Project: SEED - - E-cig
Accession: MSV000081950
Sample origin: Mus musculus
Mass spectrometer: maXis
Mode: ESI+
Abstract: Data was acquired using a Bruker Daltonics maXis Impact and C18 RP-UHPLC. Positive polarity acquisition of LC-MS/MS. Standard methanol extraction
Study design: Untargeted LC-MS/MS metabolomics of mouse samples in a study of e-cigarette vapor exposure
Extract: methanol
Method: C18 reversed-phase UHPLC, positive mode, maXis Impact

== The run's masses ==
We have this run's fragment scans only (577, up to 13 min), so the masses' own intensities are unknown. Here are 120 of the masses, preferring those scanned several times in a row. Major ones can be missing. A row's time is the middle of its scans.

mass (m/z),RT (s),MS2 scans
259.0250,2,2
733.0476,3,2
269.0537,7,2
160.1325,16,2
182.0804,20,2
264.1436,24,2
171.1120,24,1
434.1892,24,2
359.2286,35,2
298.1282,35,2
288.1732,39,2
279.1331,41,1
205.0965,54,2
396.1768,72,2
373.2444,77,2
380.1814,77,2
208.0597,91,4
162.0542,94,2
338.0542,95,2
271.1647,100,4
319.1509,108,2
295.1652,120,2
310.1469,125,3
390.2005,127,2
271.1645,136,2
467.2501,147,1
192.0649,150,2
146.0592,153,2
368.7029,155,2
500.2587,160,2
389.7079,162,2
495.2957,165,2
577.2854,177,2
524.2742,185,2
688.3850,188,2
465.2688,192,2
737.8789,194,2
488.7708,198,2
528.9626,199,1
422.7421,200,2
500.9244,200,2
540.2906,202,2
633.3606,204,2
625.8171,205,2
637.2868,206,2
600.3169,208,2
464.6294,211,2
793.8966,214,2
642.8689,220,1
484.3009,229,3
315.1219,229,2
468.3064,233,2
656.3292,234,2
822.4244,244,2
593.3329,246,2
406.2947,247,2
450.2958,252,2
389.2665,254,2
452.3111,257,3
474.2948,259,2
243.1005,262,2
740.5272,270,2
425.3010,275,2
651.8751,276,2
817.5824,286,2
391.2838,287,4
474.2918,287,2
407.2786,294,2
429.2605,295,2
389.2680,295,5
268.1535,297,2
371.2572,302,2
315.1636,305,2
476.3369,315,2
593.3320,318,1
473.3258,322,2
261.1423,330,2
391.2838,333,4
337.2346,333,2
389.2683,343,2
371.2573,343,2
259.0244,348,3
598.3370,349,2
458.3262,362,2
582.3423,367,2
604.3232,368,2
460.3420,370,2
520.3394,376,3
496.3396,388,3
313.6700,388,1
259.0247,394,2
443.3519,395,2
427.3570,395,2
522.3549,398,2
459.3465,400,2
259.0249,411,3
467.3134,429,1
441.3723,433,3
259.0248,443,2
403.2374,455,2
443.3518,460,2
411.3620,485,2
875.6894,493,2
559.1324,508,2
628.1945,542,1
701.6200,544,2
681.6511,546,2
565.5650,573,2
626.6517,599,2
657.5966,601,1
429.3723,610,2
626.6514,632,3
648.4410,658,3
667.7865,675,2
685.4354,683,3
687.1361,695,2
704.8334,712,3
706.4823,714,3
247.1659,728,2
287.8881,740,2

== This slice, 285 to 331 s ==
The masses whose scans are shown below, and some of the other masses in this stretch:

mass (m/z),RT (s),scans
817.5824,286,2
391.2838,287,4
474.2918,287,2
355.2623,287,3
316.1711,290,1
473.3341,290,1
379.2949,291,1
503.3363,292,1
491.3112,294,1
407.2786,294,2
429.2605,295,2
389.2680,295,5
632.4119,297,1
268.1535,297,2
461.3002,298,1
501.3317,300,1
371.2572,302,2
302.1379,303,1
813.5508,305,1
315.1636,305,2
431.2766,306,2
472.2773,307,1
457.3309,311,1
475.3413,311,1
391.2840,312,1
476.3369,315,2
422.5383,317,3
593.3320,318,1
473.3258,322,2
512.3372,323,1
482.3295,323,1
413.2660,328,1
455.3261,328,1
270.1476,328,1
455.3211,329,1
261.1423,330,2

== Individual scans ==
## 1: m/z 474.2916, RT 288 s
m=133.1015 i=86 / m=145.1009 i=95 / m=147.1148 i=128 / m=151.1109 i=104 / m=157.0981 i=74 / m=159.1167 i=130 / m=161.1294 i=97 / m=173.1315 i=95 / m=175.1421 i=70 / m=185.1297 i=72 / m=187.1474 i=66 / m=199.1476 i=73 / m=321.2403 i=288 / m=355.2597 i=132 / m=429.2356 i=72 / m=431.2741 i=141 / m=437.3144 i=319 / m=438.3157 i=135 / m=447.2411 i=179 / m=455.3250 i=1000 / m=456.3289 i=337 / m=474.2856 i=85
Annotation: Fragments with one fitting formula: 173.1315 C13H17+, 159.1167 C12H15+, 151.1109 C10H15O+, 145.1009 C11H13+. No formula scored well. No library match.

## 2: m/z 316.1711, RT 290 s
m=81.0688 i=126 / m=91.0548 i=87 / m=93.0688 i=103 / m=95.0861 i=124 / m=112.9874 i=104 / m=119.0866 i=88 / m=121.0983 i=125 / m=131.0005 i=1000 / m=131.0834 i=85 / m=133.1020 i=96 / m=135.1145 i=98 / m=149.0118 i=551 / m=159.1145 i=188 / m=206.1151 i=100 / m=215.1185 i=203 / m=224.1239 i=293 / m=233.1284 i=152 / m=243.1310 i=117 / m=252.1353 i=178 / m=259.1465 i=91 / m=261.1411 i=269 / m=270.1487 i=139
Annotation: Fragments with one fitting formula: 93.0688 C7H9+, 81.0688 C6H9+. No formula scored well. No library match.

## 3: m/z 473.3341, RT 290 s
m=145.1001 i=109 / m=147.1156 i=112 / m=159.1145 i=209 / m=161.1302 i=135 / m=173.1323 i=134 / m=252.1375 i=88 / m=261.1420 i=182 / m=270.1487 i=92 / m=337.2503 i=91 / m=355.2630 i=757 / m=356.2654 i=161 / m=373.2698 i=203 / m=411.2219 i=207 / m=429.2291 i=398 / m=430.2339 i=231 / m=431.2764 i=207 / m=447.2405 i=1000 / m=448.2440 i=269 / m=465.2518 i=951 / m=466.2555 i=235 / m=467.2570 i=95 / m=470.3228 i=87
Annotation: Fragments with one fitting formula: 173.1323 C13H17+, 147.1156 C11H15+, 145.1001 C11H13+. No formula scored well. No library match.

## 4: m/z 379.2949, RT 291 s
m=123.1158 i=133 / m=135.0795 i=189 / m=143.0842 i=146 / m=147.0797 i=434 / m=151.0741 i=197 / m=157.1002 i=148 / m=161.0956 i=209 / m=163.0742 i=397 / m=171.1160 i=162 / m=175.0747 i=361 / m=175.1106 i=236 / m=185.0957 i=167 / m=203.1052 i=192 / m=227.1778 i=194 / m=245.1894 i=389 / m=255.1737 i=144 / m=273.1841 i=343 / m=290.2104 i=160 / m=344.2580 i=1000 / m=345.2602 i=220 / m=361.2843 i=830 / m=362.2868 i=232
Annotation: Best ion formula, uncertain: C22H39N2O3+. Confidence 0.54.
Peak assignments: 123.1158 C9H15+; 135.0795 C9H11O+; 143.0842 C11H11+; 147.0797 C10H11O+; 151.0741 C9H11O2+; 157.1002 C12H13+; 161.0956 C11H13O+; 163.0742 C10H11O2+; 171.1160 C13H15+; 175.0747 C11H11O2+; 175.1106 C12H15O+; 185.0957 C13H13O+; 203.1052 C13H15O2+; 245.1894 C17H25O+; 290.2104 C18H28NO2+ (C4H11NO lost); 344.2580 C22H34NO2+ (H2O + NH3 lost); 361.2843 C22H37N2O2+ (H2O lost)

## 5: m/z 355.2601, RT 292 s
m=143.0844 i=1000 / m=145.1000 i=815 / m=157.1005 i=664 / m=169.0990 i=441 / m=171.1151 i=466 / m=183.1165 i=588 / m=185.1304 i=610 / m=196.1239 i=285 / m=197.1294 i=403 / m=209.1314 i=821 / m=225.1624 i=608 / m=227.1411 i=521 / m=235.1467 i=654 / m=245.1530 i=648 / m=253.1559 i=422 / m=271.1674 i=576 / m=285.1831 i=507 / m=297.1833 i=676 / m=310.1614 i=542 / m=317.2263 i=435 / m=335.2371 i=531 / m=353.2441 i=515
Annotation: Composition C24H35O2+; not identified further. Confidence 0.92.
Candidates for C24H38O4 [M+H-2H2O]+, with the chance of each: Apocholic acid, CC(CCC(=O)O)C1CCC2=C3CCC4CC(O)CCC4(C)C3CC(O)C21C, p=9%; 3a,7k-chenodeoxy-cholic-acid, CC(CCC(=O)O)C1CCC2C3C(=O)CC4CC(O)CCC4(C)C3CCC12C, p=6%; something else, p=85%
Peak assignments: 143.0844 C11H11+; 145.1000 C11H13+; 157.1005 C12H13+; 171.1151 C13H15+; 183.1165 C14H15+; 185.1304 C14H17+; 196.1239 C15H16+•; 209.1314 C16H17+; 225.1624 C17H21+; 227.1411 C16H19O+; 245.1530 C16H21O2+; 253.1559 C18H21O+; 271.1674 C18H23O2+ (C6H12 lost); 285.1831 C19H25O2+ (C5H10 lost); 297.1833 C20H25O2+ (C4H10 lost)

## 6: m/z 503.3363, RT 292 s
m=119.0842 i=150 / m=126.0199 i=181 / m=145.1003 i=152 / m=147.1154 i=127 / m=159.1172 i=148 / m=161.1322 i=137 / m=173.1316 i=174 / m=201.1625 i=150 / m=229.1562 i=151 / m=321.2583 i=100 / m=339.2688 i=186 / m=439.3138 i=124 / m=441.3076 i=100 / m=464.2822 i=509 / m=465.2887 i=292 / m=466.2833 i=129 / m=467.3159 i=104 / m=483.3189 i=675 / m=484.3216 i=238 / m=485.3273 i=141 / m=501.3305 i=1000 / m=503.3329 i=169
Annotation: Best ion formula, uncertain: C30H47O6+. Much of the strong signal is not assigned to this ion.

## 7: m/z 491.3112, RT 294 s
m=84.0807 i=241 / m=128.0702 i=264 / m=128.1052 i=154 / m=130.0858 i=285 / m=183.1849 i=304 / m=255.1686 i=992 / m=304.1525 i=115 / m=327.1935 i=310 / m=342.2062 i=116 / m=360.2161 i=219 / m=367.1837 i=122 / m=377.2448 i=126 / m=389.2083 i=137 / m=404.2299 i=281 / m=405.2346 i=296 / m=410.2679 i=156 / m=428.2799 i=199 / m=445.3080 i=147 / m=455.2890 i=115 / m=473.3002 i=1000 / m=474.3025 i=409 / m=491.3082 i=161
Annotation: Neutral losses: H2O to 473.3002, 2 H2O to 455.2890. Fragments with one fitting formula: 130.0858 C6H12NO2+, 128.0702 C6H10NO2+, 84.0807 C5H10N+. Possible markers: 84.0807 (lysine or pipecolate immonium). No formula scored well. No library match.

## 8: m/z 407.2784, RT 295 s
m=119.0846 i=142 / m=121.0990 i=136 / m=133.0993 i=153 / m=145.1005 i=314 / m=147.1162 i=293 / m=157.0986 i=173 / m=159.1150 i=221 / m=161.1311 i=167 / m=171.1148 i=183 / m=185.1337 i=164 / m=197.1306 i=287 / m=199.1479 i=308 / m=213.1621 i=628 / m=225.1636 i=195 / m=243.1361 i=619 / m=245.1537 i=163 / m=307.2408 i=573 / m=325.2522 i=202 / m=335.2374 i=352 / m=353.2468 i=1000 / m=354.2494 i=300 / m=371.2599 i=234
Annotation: C24H38O5, seen as [M+H]+. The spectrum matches 3-alpha-7-beta-12-keto, CC(CCC(=O)O)C1CCC2C3C(O)CC4CC(O)CCC4(C)C3CC(=O)C12C (MSI level 2). Belongs to Lipids and lipid-like molecules / Steroids and steroid derivatives.
Peak assignments: 119.0846 C9H11+; 145.1005 C11H13+; 147.1162 C11H15+; 159.1150 C12H15+; 161.1311 C12H17+; 171.1148 C13H15+; 197.1306 C15H17+; 199.1479 C15H19+; 213.1621 C16H21+; 307.2408 C23H31+; 325.2522 C23H33O+; 353.2468 C24H33O2+ (3 H2O lost)

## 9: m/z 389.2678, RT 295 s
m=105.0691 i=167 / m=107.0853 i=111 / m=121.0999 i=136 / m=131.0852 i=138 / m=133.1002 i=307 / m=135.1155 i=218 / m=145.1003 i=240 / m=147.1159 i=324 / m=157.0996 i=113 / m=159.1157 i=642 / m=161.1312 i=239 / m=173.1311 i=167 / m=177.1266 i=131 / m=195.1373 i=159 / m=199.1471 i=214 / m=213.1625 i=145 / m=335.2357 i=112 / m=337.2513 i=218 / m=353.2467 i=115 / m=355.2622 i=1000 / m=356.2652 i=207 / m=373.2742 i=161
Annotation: Appears at about the same time as scan 8, and the two masses fit one molecule, C24H38O5, as [M+H]+ there and [M+H-H2O]+ here. That would make the ion C24H37O4+.
Peak assignments: 105.0691 C8H9+; 107.0853 C8H11+; 121.0999 C9H13+; 131.0852 C10H11+; 133.1002 C10H13+; 135.1155 C10H15+; 145.1003 C11H13+; 147.1159 C11H15+; 157.0996 C12H13+; 159.1157 C12H15+; 161.1312 C12H17+; 173.1311 C13H17+; 177.1266 C12H17O+; 195.1373 C12H19O2+; 199.1471 C15H19+; 213.1625 C16H21+; 335.2357 C24H31O+ (3 H2O lost); 353.2467 C24H33O2+ (2 H2O lost)

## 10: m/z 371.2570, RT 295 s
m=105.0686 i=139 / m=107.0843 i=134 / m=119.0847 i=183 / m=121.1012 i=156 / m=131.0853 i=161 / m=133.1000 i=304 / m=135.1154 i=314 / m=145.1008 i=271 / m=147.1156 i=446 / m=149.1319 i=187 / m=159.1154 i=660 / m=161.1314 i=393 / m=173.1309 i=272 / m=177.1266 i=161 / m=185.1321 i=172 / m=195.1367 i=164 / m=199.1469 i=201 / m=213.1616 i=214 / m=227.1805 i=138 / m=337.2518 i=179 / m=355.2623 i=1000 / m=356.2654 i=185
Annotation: Composition C24H35O3+; not identified further. Confidence 0.96. Likely class: Steroids and steroid derivatives. May be an in-source fragment.
Peak assignments: 105.0686 C8H9+; 107.0843 C8H11+; 119.0847 C9H11+; 121.1012 C9H13+; 131.0853 C10H11+; 133.1000 C10H13+; 135.1154 C10H15+; 145.1008 C11H13+; 147.1156 C11H15+; 149.1319 C11H17+; 159.1154 C12H15+; 161.1314 C12H17+; 173.1309 C13H17+; 177.1266 C12H17O+; 185.1321 C14H17+; 195.1367 C12H19O2+; 199.1469 C15H19+; 213.1616 C16H21+

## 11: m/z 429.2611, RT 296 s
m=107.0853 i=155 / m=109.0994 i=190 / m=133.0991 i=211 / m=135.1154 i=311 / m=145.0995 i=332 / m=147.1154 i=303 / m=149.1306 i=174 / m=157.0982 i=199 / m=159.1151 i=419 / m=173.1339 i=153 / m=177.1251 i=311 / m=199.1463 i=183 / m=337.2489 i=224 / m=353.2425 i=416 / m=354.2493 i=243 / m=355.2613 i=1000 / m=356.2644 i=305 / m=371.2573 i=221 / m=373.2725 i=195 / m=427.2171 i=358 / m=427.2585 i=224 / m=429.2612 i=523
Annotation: Comes out with scan 8, and together they fit one molecule, C24H38O5, as [M+H]+ there and [M+Na]+ here. So this ion is probably C24H38NaO5+.
Peak assignments: 107.0853 C8H11+; 135.1154 C10H15+; 145.0995 C11H13+; 147.1154 C11H15+; 149.1306 C11H17+; 159.1151 C12H15+; 199.1463 C15H19+; 353.2425 C22H34NaO2+ (C2H4O3 lost); 354.2493 C22H35NaO2+•; 355.2613 C24H35O2+; 371.2573 C24H35O3+

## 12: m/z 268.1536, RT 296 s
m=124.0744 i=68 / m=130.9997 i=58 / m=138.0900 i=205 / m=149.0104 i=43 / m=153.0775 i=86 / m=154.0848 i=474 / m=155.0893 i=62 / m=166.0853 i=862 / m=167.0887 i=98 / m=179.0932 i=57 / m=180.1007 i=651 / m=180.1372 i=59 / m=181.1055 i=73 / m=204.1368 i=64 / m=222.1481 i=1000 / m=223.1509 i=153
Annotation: Ion C14H22NO4+, likely [M+H]+ of C14H21NO4; structure open. Confidence 0.97. Likely class: Carboxylic acids and derivatives.
Peak assignments: 124.0744 C7H10NO+; 138.0900 C8H12NO+; 154.0848 C8H12NO2+; 166.0853 C9H12NO2+; 180.1007 C10H14NO2+ (C4H8O2 lost); 180.1372 C11H18NO+ (C3H4O3 lost); 204.1368 C13H18NO+ (CH2O2 + H2O lost); 222.1481 C13H20NO2+ (CH2O2 lost)

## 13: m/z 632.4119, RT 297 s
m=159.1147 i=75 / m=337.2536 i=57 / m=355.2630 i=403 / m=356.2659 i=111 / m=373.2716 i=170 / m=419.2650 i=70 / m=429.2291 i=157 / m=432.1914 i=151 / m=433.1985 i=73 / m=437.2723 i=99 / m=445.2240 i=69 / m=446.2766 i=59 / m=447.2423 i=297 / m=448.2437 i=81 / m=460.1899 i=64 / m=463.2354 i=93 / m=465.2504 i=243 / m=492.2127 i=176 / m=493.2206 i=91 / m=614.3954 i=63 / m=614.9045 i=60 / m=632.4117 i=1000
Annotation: No formula scored well. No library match.

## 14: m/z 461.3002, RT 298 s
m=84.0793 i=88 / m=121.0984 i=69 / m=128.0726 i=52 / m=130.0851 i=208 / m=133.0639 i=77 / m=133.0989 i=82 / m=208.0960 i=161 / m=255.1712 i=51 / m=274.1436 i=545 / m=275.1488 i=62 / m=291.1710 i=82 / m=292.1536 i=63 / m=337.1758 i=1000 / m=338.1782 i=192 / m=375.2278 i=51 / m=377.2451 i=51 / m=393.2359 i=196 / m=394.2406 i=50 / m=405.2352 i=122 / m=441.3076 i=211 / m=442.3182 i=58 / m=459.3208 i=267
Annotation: Neutral losses: C4H8 to 405.2352, C5H8 to 393.2359. No formula scored well. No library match.

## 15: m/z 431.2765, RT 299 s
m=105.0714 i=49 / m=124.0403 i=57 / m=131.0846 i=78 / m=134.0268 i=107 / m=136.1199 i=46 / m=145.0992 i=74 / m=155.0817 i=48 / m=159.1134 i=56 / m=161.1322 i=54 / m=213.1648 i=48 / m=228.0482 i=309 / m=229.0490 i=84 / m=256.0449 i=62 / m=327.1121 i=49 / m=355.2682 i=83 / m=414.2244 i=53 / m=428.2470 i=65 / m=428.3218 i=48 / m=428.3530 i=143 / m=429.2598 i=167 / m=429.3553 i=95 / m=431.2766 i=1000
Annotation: Composition C24H40NaO5+; not identified further. A better scan would help confirm this.

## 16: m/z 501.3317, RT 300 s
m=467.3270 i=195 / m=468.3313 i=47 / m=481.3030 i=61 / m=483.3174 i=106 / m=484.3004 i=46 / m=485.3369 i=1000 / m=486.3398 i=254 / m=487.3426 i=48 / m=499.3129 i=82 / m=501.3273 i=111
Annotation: Neutral losses: H2O to 483.3174. Ranked ion formulas (unconfirmed): C29H45N2O5+ 0.88. Top candidate: [M+H]+ of C29H44N2O5. Assuming C29H45N2O5+: assigned product ions: 484.3004 C29H42NO5+, 483.3174 C29H43N2O4+. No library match.

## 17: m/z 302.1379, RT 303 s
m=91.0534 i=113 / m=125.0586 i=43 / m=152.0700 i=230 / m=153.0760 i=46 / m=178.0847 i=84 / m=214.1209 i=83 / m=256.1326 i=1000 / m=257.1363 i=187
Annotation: Ion C17H20NO4+, likely [M+H]+ of C17H19NO4; structure open. Confidence 0.90.
Peak assignments: 91.0534 C7H7+; 125.0586 C7H9O2+; 152.0700 C8H10NO2+; 178.0847 C10H12NO2+; 214.1209 C14H16NO+ (C3H4O3 lost); 256.1326 C16H18NO2+ (CH2O2 lost)

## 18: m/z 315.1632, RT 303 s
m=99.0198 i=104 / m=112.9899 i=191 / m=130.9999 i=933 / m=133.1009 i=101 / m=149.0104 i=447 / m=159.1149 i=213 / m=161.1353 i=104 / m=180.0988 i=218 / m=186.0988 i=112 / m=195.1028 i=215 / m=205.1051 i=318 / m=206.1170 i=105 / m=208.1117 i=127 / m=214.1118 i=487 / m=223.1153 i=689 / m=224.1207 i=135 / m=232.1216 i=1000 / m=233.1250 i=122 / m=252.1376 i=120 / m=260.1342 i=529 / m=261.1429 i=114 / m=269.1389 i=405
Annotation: Fragments with one fitting formula: 133.1009 C10H13+. No formula scored well. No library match.

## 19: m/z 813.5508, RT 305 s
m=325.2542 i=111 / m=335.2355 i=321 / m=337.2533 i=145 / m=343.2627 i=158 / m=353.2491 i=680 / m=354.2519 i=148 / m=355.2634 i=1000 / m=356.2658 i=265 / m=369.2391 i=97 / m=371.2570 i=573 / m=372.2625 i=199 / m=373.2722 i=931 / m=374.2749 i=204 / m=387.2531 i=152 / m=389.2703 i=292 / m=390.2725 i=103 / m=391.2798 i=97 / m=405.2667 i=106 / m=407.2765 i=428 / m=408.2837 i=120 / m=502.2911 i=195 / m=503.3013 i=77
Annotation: Best ion formula, uncertain: C48H77O10+. Another ion of the same compound would help confirm this.

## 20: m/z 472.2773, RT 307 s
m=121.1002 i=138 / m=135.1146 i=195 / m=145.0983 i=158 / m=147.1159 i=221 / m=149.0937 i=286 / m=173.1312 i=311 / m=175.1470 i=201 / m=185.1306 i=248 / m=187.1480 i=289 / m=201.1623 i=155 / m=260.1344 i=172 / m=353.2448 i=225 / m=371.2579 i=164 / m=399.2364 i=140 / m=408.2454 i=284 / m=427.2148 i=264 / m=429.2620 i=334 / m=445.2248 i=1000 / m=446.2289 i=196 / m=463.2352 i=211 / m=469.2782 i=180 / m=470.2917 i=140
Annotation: Fragments with one fitting formula: 173.1312 C13H17+, 147.1159 C11H15+, 121.1002 C9H13+. No formula scored well. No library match.

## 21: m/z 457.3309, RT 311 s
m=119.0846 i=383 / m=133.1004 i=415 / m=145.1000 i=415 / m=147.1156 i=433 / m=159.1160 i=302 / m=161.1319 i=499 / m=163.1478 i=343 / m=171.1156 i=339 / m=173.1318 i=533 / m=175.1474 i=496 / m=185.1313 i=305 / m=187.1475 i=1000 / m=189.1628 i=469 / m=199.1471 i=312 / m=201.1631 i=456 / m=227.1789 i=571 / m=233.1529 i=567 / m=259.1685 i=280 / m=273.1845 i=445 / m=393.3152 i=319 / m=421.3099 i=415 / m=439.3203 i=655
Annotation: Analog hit: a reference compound | CC(CCC(=O)O)C1CCC2C3C(O)C(C)C4CC(O)CCC4(C)C3CC(O)C12C | [M+H-2H2O]+ | delta +70.0419 | +C4H6O. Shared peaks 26, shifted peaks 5. Ion formula C29H45O4+. The link is tentative.
Peak assignments: 119.0846 C9H11+; 133.1004 C10H13+; 145.1000 C11H13+; 147.1156 C11H15+; 159.1160 C12H15+; 161.1319 C12H17+; 171.1156 C13H15+; 173.1318 C13H17+; 175.1474 C13H19+; 185.1313 C14H17+; 187.1475 C14H19+; 189.1628 C14H21+; 199.1471 C15H19+; 201.1631 C15H21+; 227.1789 C17H23+; 259.1685 C17H23O2+; 439.3203 C29H43O3+ (H2O lost)

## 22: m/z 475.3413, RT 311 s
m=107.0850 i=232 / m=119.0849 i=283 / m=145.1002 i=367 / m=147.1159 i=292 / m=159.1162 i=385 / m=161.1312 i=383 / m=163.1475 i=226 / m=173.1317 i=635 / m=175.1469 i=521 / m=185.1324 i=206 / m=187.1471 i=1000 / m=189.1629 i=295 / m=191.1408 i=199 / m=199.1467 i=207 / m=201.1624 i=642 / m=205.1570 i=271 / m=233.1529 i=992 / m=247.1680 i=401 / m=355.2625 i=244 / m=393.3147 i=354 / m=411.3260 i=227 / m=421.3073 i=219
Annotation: Ion C29H47O5+, likely [M+H]+ of C29H46O5; structure open. Confidence 0.92. Likely class: Prenol lipids.
Peak assignments: 107.0850 C8H11+; 119.0849 C9H11+; 145.1002 C11H13+; 147.1159 C11H15+; 159.1162 C12H15+; 161.1312 C12H17+; 163.1475 C12H19+; 173.1317 C13H17+; 175.1469 C13H19+; 187.1471 C14H19+; 189.1629 C14H21+; 191.1408 C13H19O+; 199.1467 C15H19+; 201.1624 C15H21+; 205.1570 C14H21O+; 233.1529 C15H21O2+; 247.1680 C16H23O2+; 355.2625 C24H35O2+; 393.3147 C28H41O+; 421.3073 C29H41O2+ (3 H2O lost)

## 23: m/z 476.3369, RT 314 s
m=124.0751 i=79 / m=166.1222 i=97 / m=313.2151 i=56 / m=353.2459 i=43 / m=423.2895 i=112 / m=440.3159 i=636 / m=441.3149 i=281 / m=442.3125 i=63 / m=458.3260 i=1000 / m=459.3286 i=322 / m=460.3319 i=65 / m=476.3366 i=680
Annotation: Neutral losses: H2O to 458.3260. Fragments with one fitting formula: 166.1222 C10H16NO+, 124.0751 C7H10NO+. No formula scored well. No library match.

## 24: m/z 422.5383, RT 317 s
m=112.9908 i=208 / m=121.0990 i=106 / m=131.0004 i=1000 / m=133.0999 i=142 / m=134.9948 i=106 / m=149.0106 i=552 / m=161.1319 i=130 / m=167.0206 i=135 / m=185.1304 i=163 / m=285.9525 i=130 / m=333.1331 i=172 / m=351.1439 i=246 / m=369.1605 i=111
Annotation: Fragments with one fitting formula: 161.1319 C12H17+, 133.0999 C10H13+. No formula scored well. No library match.

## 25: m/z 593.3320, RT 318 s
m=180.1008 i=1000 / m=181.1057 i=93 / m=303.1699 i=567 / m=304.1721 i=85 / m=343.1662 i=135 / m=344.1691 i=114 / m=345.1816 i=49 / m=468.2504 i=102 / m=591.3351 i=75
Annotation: [M+H]+ of C33H44N4O6; best candidate, uncertain: Urobilinogen, CCC1=C(C)C(Cc2[nH]c(Cc3[nH]c(CC4NC(=O)C(C)=C4CC)c(C)c3CCC(=O)O)c(CCC(=O)O)c2C)NC1=O. Confidence 0.65. Likely class: Tetrapyrroles and derivatives.
Candidates for C33H44N4O6 [M+H]+, with the chance of each: Urobilinogen, CCC1=C(C)C(Cc2[nH]c(Cc3[nH]c(CC4NC(=O)C(C)=C4CC)c(C)c3CCC(=O)O)c(CCC(=O)O)c2C)NC1=O, p=65%; CCC1=C(C)C(Cc2[nH]c(Cc3[nH]c(CC4NC(=O)C(CC)=C4C)c(C)c3CCC(=O)O)c(CCC(=O)O)c2C)NC1=O, p=6%; something else, p=29%
Peak assignments: 180.1008 C10H14NO2+; 303.1699 C17H23N2O3+; 343.1662 C24H23O2+; 344.1691 C19H24N2O4+•; 345.1816 C24H25O2+; 468.2504 C31H34NO3+

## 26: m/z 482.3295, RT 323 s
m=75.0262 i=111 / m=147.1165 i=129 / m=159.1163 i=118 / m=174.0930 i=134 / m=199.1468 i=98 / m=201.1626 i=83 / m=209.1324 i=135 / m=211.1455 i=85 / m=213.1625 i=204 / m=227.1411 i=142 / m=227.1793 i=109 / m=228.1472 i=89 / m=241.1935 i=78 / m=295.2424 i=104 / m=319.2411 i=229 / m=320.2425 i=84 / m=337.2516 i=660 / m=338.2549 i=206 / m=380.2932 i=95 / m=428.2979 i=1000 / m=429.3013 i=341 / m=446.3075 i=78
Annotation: [M+H]+ of C27H47NO4S; best candidate, uncertain: CSCCNC(=O)CCC(C)C1CCC2C3C(O)CC4CC(O)CCC4(C)C3CC(O)C12C. Confidence 0.52. Likely class: Steroids and steroid derivatives.
Candidates for C27H47NO4S [M+H]+, with the chance of each: CSCCNC(=O)CCC(C)C1CCC2C3C(O)CC4CC(O)CCC4(C)C3CC(O)C12C, p=52%; CSCCNC(=O)CCC(C)C1CCC2C3C(O)C(O)C4CC(O)CCC4(C)C3CCC12C, p=9%; something else, p=39%
Peak assignments: 75.0262 C3H7S+; 147.1165 C11H15+; 159.1163 C12H15+; 174.0930 C8H16NOS+; 199.1468 C15H19+; 201.1626 C15H21+; 213.1625 C16H21+; 227.1411 C16H19O+; 241.1935 C18H25+; 295.2424 C19H35S+; 319.2411 C24H31+; 337.2516 C24H33O+; 380.2932 C26H38NO+; 428.2979 C27H42NOS+ (3 H2O lost); 446.3075 C27H44NO2S+ (2 H2O lost)

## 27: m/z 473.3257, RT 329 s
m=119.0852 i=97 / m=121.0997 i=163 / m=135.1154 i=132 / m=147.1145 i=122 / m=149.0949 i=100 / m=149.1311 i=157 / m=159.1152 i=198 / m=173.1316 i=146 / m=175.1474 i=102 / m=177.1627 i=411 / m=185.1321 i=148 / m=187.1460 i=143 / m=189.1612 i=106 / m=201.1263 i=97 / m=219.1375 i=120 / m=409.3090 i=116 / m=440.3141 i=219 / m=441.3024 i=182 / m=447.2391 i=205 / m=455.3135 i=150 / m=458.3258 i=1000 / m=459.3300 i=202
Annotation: Best ion formula, uncertain: C29H45O5+. Confidence 0.88.
Peak assignments: 119.0852 C9H11+; 121.0997 C9H13+; 135.1154 C10H15+; 149.0949 C10H13O+; 149.1311 C11H17+; 159.1152 C12H15+; 173.1316 C13H17+; 175.1474 C13H19+; 177.1627 C13H21+; 185.1321 C14H17+; 187.1460 C14H19+; 201.1263 C14H17O+; 219.1375 C14H19O2+; 409.3090 C28H41O2+ (CH2O2 + H2O lost); 455.3135 C29H43O4+ (H2O lost)

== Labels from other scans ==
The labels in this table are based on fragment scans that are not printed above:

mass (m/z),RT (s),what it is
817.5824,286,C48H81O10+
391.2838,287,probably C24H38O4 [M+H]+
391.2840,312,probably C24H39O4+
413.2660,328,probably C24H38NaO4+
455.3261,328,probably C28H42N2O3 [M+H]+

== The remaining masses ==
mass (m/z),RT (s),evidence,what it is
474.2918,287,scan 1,no label
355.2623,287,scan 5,C24H35O2+
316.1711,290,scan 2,no label
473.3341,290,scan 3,no label
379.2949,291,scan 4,tentatively C22H39N2O3+
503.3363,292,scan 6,tentatively C30H47O6+ (the spectrum may be mixed)
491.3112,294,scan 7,no label
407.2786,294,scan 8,"putatively 3-alpha-7-beta-12-keto, C24H38O5 [M+H]+"
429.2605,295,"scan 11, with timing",probably [M+Na]+ of the molecule that gives 407.2786 (putatively 3-alpha-7-beta-12-keto)
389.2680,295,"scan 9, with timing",probably [M+H-H2O]+ of the molecule that gives 407.2786 (putatively 3-alpha-7-beta-12-keto)
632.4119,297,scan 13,no label
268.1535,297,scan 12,probably C14H21NO4 [M+H]+
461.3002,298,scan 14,no label
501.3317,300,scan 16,no label
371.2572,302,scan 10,C24H35O3+
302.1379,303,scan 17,probably C17H19NO4 [M+H]+
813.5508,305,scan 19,tentatively C48H77O10+
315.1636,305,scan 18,no label
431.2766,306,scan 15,probably C24H40NaO5+
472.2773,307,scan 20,no label
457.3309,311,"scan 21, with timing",probably [M+H-H2O]+ of the molecule that gives 475.3413 (C29H46O5)
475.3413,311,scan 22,probably C29H46O5 [M+H]+
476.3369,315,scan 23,no label
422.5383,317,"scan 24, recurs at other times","no label (perhaps background, or a peak's tail)"
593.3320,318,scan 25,"tentatively Urobilinogen, C33H44N4O6 [M+H]+"
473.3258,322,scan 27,tentatively C29H45O5+
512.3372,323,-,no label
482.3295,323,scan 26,"tentatively CSCCNC(=O)CCC(C)C1CCC2C3C(O)CC4CC(O)CCC4(C)C3CC(O)C12C, C27H47NO4S [M+H]+"
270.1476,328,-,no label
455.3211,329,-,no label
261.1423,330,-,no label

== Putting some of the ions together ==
- At 294 s, 3 masses probably come from one molecule, putatively 3-alpha-7-beta-12-keto (C24H38O5): 407.2786 [M+H]+, 429.2605 [M+Na]+ and 389.2680 [M+H-H2O]+.
- At 311 s, 2 masses probably come from one molecule, C29H46O5: 475.3413 [M+H]+ and 457.3309 [M+H-H2O]+.